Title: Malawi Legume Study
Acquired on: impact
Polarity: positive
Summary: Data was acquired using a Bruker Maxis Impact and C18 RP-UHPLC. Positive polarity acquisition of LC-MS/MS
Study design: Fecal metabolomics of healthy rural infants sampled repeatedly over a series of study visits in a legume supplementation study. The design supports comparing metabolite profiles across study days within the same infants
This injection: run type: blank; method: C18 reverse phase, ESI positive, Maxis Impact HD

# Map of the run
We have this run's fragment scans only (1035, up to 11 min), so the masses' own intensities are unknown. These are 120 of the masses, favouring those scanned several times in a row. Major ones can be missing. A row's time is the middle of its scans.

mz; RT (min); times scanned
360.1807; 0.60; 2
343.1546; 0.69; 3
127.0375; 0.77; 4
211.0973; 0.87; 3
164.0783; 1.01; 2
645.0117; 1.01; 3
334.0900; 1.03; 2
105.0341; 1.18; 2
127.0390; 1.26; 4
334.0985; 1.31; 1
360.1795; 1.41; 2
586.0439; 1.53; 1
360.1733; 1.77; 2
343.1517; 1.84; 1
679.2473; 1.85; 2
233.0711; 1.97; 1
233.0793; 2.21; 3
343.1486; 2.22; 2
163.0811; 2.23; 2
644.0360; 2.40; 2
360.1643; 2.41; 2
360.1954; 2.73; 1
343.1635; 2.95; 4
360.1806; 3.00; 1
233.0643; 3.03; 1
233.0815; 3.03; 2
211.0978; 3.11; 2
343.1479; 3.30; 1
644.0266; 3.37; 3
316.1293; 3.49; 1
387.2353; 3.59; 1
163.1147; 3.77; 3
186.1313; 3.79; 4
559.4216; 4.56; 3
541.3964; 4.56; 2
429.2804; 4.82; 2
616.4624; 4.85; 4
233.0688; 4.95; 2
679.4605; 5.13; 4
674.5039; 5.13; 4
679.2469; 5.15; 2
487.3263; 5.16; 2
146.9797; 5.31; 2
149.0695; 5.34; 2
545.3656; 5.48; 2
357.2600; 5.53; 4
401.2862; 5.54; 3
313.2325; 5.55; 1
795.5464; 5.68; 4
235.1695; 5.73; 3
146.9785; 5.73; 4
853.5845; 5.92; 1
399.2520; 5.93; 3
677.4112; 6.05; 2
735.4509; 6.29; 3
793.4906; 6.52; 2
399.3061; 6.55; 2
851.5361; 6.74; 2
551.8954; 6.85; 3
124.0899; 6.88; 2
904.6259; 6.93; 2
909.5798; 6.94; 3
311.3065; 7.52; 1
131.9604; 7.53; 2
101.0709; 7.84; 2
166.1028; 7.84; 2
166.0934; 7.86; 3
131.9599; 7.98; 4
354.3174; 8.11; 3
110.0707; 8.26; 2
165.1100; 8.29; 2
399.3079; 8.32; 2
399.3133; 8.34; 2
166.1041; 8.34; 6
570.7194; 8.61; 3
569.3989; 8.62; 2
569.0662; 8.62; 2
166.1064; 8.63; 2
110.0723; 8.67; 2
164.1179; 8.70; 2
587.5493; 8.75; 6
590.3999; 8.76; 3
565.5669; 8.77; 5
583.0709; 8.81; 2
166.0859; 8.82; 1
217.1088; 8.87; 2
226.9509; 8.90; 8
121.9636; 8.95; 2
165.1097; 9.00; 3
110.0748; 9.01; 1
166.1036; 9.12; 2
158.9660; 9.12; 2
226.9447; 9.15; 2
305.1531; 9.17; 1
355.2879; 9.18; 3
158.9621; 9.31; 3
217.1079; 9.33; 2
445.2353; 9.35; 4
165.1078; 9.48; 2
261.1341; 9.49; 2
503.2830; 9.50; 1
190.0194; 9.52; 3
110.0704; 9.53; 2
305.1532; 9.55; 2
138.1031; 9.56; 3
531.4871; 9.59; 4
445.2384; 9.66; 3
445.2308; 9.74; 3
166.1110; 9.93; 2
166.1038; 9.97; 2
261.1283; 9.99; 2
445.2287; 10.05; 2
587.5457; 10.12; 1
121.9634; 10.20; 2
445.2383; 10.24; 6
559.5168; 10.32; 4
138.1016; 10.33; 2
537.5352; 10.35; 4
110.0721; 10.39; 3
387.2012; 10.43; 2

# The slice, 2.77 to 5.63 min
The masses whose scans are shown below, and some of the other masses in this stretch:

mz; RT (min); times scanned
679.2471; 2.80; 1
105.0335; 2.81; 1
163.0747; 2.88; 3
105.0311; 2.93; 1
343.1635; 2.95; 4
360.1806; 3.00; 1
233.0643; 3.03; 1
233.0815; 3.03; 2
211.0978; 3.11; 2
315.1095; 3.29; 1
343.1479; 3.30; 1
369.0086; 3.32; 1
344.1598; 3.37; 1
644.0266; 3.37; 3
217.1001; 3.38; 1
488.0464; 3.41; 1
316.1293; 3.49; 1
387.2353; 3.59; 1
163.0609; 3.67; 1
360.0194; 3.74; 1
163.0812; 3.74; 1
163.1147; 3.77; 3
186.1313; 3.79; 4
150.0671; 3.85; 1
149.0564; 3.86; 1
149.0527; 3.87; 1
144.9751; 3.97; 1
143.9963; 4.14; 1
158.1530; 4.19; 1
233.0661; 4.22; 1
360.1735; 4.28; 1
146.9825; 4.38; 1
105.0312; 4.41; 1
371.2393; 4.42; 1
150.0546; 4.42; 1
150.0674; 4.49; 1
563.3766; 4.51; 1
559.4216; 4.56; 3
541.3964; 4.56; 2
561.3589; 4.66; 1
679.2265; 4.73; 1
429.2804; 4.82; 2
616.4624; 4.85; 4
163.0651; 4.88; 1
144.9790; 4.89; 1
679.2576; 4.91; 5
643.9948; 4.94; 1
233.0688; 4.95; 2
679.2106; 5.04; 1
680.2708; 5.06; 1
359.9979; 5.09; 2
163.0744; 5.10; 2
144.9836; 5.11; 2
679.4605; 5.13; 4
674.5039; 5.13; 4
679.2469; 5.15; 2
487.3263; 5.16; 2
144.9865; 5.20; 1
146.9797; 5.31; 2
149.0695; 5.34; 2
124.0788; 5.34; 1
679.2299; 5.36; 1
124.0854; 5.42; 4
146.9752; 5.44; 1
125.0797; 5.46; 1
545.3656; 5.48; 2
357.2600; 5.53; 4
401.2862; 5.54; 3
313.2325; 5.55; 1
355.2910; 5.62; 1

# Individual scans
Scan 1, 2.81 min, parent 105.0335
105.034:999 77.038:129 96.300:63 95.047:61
Ion formula probably C7H5O+. This scan alone may not settle the call.
Assigned peaks:
  105.034: C7H5O+ precursor
  77.038: C6H5+ (CO lost)

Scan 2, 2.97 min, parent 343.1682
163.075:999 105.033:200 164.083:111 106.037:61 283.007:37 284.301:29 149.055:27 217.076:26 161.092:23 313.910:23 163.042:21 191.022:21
Tentative formulas, best first: C16H27N2O4S+, score 0.12. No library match.

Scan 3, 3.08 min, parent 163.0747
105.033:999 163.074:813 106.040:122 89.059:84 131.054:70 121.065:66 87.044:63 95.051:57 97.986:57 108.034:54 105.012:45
The ion is C10H11O2+.
Assigned peaks:
  163.074: C10H11O2+ precursor
  121.065: C8H9O+ (C2H2O lost)
  105.033: C7H5O+ (C3H6O lost)
  87.044: C4H7O2+ (C6H4 lost)
Ranked candidates for C10H10O2 [M+H]+:
  Benzoylacetone, CC(=O)CC(=O)c1ccccc1: 0.29
  Allyl benzoate, C=CCOC(=O)c1ccccc1: 0.10
  none of these: 0.61

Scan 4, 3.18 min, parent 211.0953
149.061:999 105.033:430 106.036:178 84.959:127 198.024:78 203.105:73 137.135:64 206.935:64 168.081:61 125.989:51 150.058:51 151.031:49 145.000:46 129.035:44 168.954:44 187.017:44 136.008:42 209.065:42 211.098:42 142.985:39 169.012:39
Ion formula probably C11H15O4+. This spectrum alone may not be enough to confirm it. Some main peaks are unassigned, so the spectrum may be mixed.

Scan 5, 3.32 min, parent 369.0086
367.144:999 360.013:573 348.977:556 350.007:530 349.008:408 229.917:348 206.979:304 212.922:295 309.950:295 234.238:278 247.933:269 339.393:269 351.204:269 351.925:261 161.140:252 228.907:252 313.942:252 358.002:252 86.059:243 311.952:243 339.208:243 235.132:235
Low-mass fragments fit 161.140 C6H17N4O+, 86.059 C4H8NO+. Formula: undetermined. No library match.

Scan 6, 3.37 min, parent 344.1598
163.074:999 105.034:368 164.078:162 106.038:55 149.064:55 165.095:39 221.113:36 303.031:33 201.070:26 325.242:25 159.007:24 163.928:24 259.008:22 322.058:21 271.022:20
Tentative formulas, best first: C18H22N3O4+, score 0.54. The first would be C18H21N3O4 as [M+H]+. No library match.

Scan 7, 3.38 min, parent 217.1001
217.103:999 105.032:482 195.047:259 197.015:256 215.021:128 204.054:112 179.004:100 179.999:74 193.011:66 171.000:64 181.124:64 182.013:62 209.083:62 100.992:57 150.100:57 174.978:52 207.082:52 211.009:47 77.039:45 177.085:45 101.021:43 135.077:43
Mass differences fit HCl to 181.124. Low-mass fragments fit 77.039 C6H5+. Formula: undetermined. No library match.

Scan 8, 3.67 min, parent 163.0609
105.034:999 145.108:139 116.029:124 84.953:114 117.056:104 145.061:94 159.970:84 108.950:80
Mass differences fit CH2O2 to 117.056. Tentative formulas, best first: C7H7N4O+, score 0.14. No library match.

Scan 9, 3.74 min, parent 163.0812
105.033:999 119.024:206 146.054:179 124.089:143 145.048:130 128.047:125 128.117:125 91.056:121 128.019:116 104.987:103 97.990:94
Mass differences fit NH3 to 146.054. Formula: undetermined. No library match.

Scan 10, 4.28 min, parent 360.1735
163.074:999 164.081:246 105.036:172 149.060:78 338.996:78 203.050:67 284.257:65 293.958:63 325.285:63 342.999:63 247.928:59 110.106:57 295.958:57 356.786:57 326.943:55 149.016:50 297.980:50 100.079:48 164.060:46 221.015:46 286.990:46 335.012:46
Tentative formulas, best first: C19H26N3O2S+, score 0.15. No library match.

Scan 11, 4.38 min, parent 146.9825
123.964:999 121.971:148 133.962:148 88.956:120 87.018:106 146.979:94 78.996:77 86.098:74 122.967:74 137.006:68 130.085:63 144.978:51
Reads as inorganic or metal-containing ion.

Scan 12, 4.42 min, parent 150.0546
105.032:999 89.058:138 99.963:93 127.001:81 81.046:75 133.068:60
Mass differences fit CH3NO to 105.032. Tentative formulas, best first: C8H8NO2+, score 0.67. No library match.

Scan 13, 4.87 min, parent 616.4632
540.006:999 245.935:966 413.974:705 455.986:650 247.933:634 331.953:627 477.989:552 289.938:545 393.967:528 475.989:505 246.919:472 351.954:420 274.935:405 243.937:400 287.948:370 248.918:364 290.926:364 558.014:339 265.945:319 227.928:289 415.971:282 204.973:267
Ion formula probably C30H66NO11+. This scan alone may not settle the call. Some main peaks are unassigned, so the spectrum may be mixed.

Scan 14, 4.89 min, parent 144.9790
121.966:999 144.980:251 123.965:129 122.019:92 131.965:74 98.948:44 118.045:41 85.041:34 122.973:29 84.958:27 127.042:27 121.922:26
Reads as inorganic or metal-containing ion.

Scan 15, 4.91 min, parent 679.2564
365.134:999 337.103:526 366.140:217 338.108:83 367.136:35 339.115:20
Tentative formulas, best first: C33H43O15+, score 0.20; C31H44NaO15+, score 0.13; C28H43N2O17+, score 0.10. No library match.

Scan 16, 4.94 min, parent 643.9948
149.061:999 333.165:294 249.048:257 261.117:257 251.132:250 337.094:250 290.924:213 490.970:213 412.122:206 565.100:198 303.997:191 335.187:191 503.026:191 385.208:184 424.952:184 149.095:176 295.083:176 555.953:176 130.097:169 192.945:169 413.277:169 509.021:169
Low-mass fragments fit 130.097 C5H12N3O+. Formula: undetermined. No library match.

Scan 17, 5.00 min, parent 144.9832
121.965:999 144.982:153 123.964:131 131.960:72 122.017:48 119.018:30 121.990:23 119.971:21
Reads as inorganic or metal-containing ion.

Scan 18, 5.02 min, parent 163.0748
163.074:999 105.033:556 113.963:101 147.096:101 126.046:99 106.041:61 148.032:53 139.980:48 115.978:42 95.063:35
Tentative formulas, best first: C10H11O2+, score 0.77. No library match.

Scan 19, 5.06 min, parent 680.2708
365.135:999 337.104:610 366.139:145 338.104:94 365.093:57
Tentative formulas, best first: C36H42NO12+, score 0.11. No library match.

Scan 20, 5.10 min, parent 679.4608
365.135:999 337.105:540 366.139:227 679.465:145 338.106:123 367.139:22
Ion formula probably C33H68NaO12+. Another ion of the same compound would help confirm this.

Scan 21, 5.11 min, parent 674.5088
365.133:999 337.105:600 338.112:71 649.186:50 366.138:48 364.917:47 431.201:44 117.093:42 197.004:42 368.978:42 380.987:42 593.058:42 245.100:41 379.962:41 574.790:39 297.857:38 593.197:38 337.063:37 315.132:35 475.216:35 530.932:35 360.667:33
Ion formula probably C33H72NO12+. This scan alone may not settle the call.

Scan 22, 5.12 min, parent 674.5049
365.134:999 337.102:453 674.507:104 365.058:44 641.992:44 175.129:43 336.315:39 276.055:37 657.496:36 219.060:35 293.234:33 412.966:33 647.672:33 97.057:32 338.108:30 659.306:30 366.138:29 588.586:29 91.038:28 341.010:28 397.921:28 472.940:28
Ion formula probably C33H72NO12+. This scan alone may not settle the call.

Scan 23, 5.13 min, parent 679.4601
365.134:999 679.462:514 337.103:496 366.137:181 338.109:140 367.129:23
Ion formula probably C33H68NaO12+. Another ion of the same compound would help confirm this.

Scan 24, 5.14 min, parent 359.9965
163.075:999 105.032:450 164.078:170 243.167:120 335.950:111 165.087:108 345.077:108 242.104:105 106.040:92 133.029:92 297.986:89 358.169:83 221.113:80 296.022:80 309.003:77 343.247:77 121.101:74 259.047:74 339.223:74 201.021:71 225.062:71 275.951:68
Ion formula probably C15H13Cl3NO3+.
Assigned peaks:
  296.022: C14H12Cl2NO2+ (CHClO lost)
  163.075: C10H11O2+
  133.029: C8H5O2+
  121.101: C9H13+
  105.032: C7H5O+

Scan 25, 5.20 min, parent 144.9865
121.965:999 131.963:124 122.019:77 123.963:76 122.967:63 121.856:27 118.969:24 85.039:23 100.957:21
Reads as inorganic or metal-containing ion.

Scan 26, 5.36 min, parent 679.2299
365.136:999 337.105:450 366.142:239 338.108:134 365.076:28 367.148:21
Tentative formulas, best first: C26H39N4O17+, score 0.11. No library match.

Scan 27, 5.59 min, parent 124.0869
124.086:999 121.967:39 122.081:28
Ion formula probably C6H10N3+. This scan alone may not settle the call.

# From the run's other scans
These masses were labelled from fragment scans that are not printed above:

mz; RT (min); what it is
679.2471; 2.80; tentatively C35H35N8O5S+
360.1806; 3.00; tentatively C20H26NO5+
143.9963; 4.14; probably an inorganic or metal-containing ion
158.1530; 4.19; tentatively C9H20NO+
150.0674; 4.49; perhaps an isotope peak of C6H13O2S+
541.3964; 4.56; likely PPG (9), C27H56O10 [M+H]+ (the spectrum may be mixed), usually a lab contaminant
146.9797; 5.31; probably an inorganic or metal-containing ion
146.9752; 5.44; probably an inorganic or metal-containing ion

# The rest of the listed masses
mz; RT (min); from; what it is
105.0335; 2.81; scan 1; tentatively C7H5O+
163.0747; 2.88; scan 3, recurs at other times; C10H11O2+ (perhaps background, or a peak's tail)
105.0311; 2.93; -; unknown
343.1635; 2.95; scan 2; unknown
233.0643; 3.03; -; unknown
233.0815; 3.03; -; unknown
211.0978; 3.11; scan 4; tentatively C11H15O4+ (the spectrum may be mixed)
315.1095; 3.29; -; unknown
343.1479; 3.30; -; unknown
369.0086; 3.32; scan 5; unknown
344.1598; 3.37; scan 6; unknown
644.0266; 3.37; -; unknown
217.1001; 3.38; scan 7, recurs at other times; unknown (perhaps background, or a peak's tail)
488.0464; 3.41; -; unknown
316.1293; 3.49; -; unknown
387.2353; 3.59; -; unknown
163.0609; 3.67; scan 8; unknown
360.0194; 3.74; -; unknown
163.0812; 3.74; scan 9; unknown
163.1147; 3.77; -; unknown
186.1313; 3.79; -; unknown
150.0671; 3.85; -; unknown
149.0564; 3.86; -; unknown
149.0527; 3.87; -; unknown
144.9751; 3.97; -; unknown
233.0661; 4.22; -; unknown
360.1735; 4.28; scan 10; unknown
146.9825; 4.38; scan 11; probably an inorganic or metal-containing ion
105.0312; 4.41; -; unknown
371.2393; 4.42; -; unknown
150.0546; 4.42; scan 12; unknown
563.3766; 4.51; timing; probably [M+Na]+ of the molecule that gives 541.3964 (likely PPG (9)), usually a lab contaminant
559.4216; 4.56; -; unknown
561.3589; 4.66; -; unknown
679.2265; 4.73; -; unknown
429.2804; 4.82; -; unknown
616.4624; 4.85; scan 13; tentatively C30H66NO11+ (the spectrum may be mixed)
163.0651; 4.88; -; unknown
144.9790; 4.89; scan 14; probably an inorganic or metal-containing ion
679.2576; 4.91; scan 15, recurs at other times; unknown (perhaps background, or a peak's tail)
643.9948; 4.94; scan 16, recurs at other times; unknown (perhaps background, or a peak's tail)
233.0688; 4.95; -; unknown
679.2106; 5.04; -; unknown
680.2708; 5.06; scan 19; unknown
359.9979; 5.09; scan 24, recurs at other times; tentatively C15H13Cl3NO3+ (perhaps background, or a peak's tail)
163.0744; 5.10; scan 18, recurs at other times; unknown (perhaps background, or a peak's tail)
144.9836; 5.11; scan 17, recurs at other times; probably an inorganic or metal-containing ion (perhaps background, or a peak's tail)
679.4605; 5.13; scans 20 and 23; tentatively C33H68NaO12+
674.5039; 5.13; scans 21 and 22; tentatively C33H72NO12+
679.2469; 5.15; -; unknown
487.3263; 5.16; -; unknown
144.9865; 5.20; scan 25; probably an inorganic or metal-containing ion
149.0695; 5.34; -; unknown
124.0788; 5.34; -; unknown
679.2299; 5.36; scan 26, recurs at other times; unknown (perhaps background, or a peak's tail)
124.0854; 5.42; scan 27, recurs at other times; tentatively C6H10N3+ (perhaps background, or a peak's tail)
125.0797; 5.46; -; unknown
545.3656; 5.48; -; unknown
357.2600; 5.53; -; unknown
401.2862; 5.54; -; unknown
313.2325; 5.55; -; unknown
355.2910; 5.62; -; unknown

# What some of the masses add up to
- At 4.56 min, 2 masses probably come from one molecule, likely PPG (9) (C27H56O10), usually a lab contaminant: 541.3964 [M+H]+ and 563.3766 [M+Na]+.